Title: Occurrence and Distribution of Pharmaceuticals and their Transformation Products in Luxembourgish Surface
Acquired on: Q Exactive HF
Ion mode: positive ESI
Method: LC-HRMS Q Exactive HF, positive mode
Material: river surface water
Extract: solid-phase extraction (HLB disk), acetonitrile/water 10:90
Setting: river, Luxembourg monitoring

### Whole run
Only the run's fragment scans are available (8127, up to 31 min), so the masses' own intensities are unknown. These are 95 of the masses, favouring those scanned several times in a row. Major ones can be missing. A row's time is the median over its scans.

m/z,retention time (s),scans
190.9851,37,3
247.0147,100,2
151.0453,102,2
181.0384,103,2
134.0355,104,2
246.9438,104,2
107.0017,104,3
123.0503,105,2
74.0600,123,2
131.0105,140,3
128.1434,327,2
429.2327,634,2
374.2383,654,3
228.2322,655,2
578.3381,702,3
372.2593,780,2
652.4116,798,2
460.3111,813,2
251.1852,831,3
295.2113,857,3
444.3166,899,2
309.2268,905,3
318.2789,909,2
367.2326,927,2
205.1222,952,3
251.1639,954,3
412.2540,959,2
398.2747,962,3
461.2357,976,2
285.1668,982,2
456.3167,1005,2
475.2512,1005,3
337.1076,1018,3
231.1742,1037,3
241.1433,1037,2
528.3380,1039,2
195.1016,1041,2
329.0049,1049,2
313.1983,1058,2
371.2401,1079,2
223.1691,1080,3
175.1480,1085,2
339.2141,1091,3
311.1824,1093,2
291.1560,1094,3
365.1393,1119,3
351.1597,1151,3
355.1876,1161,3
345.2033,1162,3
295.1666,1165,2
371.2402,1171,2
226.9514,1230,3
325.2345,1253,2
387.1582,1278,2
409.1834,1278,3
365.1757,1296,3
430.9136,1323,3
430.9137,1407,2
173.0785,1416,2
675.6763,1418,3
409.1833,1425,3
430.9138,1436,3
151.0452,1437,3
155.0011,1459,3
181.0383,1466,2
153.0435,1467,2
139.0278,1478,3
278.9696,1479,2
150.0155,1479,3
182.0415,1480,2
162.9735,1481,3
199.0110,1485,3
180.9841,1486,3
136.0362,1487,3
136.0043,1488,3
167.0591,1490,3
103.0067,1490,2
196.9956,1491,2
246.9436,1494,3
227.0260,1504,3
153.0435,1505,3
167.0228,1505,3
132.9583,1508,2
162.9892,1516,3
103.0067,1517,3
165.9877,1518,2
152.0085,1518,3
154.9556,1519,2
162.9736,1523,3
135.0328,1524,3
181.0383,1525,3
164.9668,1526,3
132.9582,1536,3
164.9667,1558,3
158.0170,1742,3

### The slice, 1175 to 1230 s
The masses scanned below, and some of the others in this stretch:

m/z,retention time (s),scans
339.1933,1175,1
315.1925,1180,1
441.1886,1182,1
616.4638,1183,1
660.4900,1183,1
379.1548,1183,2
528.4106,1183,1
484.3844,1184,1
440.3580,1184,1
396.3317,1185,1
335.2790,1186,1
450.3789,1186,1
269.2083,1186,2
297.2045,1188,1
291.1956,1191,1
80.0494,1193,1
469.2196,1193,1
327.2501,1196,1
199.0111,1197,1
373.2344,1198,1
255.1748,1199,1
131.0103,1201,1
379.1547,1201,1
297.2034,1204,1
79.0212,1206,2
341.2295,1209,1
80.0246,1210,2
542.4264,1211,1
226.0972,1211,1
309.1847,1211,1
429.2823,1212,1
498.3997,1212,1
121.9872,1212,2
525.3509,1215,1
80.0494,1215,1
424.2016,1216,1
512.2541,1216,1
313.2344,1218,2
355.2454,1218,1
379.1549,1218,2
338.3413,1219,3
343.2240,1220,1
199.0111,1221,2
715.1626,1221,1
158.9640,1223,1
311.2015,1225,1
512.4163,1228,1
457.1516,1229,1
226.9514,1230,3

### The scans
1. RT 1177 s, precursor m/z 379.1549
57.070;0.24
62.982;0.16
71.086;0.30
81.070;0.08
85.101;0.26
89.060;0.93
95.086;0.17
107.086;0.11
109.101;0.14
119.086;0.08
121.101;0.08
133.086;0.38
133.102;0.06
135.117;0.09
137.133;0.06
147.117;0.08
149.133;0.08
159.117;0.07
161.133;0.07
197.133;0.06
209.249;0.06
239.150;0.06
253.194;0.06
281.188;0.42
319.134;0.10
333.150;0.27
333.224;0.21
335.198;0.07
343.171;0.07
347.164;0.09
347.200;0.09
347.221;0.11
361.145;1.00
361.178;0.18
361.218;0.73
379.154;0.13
Precursor loses H2O to 361.145, CH2O2 to 333.150. Small ions: 161.133 C12H17+, 159.117 C12H15+, 149.133 C11H17+, 147.117 C11H15+, 137.133 C10H17+, 135.117 C10H15+, 133.102 C10H13+, 133.086 C6H13O3+, 121.101 C9H13+, 119.086 C9H11+, 109.101 C8H13+, 107.086 C8H11+, 95.086 C7H11+, 89.060 C4H9O2+, 85.101 C6H13+, 81.070 C6H9+, 71.086 C5H11+, 57.070 C4H9+.

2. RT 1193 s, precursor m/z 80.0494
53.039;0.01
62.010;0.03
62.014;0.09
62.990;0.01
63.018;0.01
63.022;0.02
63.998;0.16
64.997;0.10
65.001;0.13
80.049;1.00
Best ion formula, uncertain: C5H6N+.

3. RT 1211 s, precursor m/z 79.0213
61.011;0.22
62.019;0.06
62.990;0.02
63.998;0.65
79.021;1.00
Best structure, with high confidence: Dimethyl sulfoxide, C[S+](C)[O-] (C2H6OS, [M+H]+).
Candidates for C2H6OS [M+H]+, with the chance of each: Dimethyl sulfoxide, C[S+](C)[O-], p=0.90; something else, p=0.10
Assigned peaks: 61.011 C2H5S+ loss of H2O; 79.021 C2H7OS+ precursor

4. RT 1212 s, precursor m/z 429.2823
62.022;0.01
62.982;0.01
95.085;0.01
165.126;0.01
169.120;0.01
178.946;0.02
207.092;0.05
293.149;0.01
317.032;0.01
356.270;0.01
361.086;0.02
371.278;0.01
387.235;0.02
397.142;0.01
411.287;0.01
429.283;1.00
Best ion formula, uncertain: C21H42NaO7+. This ion alone may not settle the call.

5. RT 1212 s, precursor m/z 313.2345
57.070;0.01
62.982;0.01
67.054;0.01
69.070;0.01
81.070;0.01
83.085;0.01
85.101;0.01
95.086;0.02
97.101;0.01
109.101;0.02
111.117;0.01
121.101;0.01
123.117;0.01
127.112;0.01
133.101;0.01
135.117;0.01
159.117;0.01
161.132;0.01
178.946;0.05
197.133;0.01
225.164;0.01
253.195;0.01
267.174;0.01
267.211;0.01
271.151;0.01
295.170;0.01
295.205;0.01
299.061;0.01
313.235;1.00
Small ions: 111.117 C8H15+, 109.101 C8H13+, 97.101 C7H13+, 95.086 C7H11+, 85.101 C6H13+, 83.085 C6H11+, 81.070 C6H9+, 69.070 C5H9+, 67.054 C5H7+, 57.070 C4H9+.

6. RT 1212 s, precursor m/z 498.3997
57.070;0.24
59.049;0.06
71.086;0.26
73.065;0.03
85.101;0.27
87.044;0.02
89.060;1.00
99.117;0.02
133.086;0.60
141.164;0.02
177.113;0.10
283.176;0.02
Tentatively CCCCCCCCCCCOCCOCCOCCOCCOCCOCCOCCO or a related isomer (C25H52O8, [M+NH4]+).
Assigned peaks: 57.070 C4H9+; 59.049 C3H7O+; 71.086 C5H11+; 85.101 C6H13+; 89.060 C4H9O2+; 133.086 C6H13O3+; 177.113 C8H17O4+

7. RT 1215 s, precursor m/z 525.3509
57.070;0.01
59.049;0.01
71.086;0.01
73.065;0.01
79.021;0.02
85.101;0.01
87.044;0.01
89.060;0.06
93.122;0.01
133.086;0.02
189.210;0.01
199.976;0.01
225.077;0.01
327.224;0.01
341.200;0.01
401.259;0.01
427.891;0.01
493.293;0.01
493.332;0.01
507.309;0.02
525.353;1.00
Formula candidates: C26H50N2NaO7+ 0.09. Small ions: 133.086 C6H13O3+, 89.060 C4H9O2+, 87.044 C4H7O2+, 85.101 C6H13+, 73.065 C4H9O+, 71.086 C5H11+, 59.049 C3H7O+, 57.070 C4H9+.

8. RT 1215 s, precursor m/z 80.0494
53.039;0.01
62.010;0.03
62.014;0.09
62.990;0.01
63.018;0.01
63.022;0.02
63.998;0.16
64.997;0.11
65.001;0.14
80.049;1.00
Best ion formula, uncertain: C5H6N+.

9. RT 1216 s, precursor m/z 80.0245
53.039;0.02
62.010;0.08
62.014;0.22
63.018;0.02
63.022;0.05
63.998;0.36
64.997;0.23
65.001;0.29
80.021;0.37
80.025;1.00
The ion is C2H7OS+. The selected precursor is its M+1 isotope peak.

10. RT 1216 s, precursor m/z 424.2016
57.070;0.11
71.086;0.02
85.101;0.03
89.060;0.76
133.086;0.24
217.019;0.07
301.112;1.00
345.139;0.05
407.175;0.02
C20H36Cl2NO4+; most likely C20H32Cl2O4 as [M+NH4]+. No structure assigned.
Candidates for C20H32Cl2O4 [M+NH4]+, with the chance of each: CC(C)(C)CC(C)(C)c1cc(Cl)c(OCCOCCOCCO)c(Cl)c1 (in silico), p=0.15; CCCCCCCCc1cc(Cl)c(OCCOCCOCCO)c(Cl)c1 (in silico), p=0.03; something else, p=0.82
Assigned peaks: 57.070 C4H9+; 217.019 C10H11Cl2O+; 345.139 C18H27Cl2O2+

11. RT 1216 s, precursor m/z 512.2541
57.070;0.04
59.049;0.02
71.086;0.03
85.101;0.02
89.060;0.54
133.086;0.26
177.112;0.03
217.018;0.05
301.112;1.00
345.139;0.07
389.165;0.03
Small ions: 133.086 C6H13O3+, 89.060 C4H9O2+.

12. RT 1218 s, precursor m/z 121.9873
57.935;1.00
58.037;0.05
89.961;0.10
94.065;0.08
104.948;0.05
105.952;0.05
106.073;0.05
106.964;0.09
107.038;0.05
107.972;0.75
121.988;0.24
Reads as inorganic or metal-containing ion.

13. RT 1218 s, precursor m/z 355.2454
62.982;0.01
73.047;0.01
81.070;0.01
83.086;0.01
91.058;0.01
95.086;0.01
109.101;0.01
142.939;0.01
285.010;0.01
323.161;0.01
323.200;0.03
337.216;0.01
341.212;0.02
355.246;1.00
Small ions: 109.101 C8H13+, 95.086 C7H11+, 83.086 C6H11+, 81.070 C6H9+.

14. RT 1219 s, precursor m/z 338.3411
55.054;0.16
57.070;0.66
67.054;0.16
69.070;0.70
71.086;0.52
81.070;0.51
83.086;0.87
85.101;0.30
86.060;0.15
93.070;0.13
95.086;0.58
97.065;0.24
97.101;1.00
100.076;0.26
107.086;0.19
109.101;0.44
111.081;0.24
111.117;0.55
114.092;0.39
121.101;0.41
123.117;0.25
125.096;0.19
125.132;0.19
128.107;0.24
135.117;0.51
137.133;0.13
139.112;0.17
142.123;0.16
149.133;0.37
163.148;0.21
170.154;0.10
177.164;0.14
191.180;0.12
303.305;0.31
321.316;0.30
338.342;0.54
C22H44NO+; most likely C22H43NO as [M+H]+. No structure assigned.
Assigned peaks: 55.054 C4H7+; 57.070 C4H9+; 67.054 C5H7+; 69.070 C5H9+; 71.086 C5H11+; 81.070 C6H9+; 83.086 C6H11+; 85.101 C6H13+; 86.060 C4H8NO+; 93.070 C7H9+; 95.086 C7H11+; 97.065 C6H9O+; 97.101 C7H13+; 100.076 C5H10NO+; 107.086 C8H11+; 109.101 C8H13+; 111.081 C7H11O+; 111.117 C8H15+; 114.092 C6H12NO+; 121.101 C9H13+; 123.117 C9H15+; 125.096 C8H13O+; 125.132 C9H17+; 128.107 C7H14NO+; 135.117 C10H15+; 137.133 C10H17+; 139.112 C9H15O+ loss of C13H29N; 142.123 C8H16NO+ loss of C14H28; 149.133 C11H17+; 163.148 C12H19+; 170.154 C10H20NO+ loss of C12H24; 177.164 C13H21+; 303.305 C22H39+ loss of H2O + NH3; 321.316 C22H41O+ loss of NH3; 338.342 C22H44NO+ precursor

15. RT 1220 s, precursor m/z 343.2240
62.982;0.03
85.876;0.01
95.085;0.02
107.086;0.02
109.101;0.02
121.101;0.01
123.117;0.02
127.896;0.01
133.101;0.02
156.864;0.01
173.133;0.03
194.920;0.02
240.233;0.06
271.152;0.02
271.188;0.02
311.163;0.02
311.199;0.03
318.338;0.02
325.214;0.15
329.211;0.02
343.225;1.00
Best ion formula, uncertain: C20H32NaO3+.
Candidates for C20H32O3 [M+Na]+, with the chance of each: C=CC(C)(O)CCC1C(=C)CCC2C(C)(C(=O)O)CCCC12C, p=0.16; 13-Hydroxy-1(10),14-ent-halimadien-18-oic acid, C=CC(C)(O)CCC1(C)C2=CCCC(C)(C(=O)O)C2CCC1C, p=0.13; something else, p=0.71
Assigned peaks: 95.085 C7H11+; 107.086 C8H11+; 109.101 C8H13+; 121.101 C9H13+; 123.117 C9H15+; 133.101 C10H13+; 173.133 C13H17+ loss of C7H15NaO3; 311.199 C19H28NaO2+ loss of CH4O; 325.214 C20H30NaO2+ loss of H2O; 343.225 C20H32NaO3+ precursor

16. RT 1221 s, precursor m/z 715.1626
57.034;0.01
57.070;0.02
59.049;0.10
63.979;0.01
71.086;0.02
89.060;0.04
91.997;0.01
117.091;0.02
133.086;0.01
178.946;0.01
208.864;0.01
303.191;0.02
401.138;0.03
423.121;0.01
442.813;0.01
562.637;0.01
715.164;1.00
Formula candidates: C32H31N2O17+ 0.14. Small ions: 133.086 C6H13O3+, 117.091 C6H13O2+, 89.060 C4H9O2+, 71.086 C5H11+, 59.049 C3H7O+, 57.070 C4H9+, 57.034 C3H5O+.

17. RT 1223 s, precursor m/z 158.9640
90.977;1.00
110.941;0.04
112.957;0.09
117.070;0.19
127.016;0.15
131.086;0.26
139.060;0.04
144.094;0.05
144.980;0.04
Reads as salt cluster ion.

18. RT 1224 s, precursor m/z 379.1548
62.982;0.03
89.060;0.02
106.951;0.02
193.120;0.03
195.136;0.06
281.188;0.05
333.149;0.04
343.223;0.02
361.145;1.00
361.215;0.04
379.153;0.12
Best ion formula, uncertain: C18H28NaO5S+.
Assigned peaks: 195.136 C10H20NaO2+ loss of C8H8O3S; 281.188 C18H26NaO+ loss of H2O4S; 333.149 C17H26NaO3S+ loss of CH2O2; 361.145 C18H26NaO4S+ loss of H2O; 379.153 C18H28NaO5S+ precursor

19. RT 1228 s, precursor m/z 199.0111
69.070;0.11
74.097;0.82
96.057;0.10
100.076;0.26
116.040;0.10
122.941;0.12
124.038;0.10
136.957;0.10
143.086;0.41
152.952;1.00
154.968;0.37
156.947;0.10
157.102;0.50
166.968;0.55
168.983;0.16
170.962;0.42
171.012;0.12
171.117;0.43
Reads as nickel adduct ion (NiC4H13O5+). This scan alone may not settle the call.

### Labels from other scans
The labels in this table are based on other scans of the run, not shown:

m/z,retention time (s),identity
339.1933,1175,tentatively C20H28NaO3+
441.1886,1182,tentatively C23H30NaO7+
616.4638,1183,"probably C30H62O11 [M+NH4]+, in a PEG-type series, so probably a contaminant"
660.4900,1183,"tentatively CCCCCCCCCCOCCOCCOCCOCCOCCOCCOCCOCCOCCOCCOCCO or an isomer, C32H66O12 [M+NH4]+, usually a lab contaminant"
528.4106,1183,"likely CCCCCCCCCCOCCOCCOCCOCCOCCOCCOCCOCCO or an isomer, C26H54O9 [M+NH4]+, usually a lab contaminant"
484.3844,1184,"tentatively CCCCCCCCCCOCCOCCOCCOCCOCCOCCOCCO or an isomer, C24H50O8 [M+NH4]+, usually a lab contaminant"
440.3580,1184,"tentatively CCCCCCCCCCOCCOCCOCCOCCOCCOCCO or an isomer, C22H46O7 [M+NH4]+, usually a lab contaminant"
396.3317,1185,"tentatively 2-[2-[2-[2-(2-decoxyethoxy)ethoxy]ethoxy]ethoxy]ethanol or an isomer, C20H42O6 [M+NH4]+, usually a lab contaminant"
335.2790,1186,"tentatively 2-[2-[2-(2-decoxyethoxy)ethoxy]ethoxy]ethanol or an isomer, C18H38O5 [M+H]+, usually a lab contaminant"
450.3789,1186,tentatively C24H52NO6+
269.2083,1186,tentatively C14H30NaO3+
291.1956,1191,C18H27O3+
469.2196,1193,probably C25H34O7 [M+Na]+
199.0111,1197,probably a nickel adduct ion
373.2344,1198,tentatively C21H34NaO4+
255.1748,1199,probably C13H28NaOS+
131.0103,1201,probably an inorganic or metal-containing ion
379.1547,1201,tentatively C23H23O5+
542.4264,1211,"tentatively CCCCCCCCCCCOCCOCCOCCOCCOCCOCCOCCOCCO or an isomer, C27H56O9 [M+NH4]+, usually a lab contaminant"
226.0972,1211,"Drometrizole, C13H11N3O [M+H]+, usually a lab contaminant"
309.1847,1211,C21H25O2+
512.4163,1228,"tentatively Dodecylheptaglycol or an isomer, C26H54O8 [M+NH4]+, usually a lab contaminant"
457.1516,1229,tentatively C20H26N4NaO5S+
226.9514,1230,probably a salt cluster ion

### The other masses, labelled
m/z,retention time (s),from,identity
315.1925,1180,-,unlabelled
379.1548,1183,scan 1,unlabelled
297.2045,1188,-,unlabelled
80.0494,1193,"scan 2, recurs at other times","tentatively C5H6N+ (perhaps background, or a peak's tail)"
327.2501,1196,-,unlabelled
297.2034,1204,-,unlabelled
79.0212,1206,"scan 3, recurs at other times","Dimethyl sulfoxide, C2H6OS [M+H]+, usually a lab contaminant (perhaps background, or a peak's tail)"
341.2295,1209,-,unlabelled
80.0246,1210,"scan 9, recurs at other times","perhaps an isotope peak of C2H7OS+ (perhaps background, or a peak's tail)"
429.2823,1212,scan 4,tentatively C21H42NaO7+
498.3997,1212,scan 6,"tentatively CCCCCCCCCCCOCCOCCOCCOCCOCCOCCOCCO or an isomer, C25H52O8 [M+NH4]+, usually a lab contaminant"
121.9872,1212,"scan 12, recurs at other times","probably an inorganic or metal-containing ion (perhaps background, or a peak's tail)"
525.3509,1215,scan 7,unlabelled
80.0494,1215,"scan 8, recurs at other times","tentatively C5H6N+ (perhaps background, or a peak's tail)"
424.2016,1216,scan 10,probably C20H32Cl2O4 [M+NH4]+
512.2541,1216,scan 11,unlabelled
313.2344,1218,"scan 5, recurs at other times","unlabelled (perhaps background, or a peak's tail)"
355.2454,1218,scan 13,unlabelled
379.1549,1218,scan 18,tentatively C18H28NaO5S+
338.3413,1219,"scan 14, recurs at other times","probably C22H43NO [M+H]+ (perhaps background, or a peak's tail)"
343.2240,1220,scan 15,tentatively C20H32NaO3+
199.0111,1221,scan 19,probably a nickel adduct ion
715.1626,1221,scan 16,unlabelled
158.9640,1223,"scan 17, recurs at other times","probably a salt cluster ion (perhaps background, or a peak's tail)"
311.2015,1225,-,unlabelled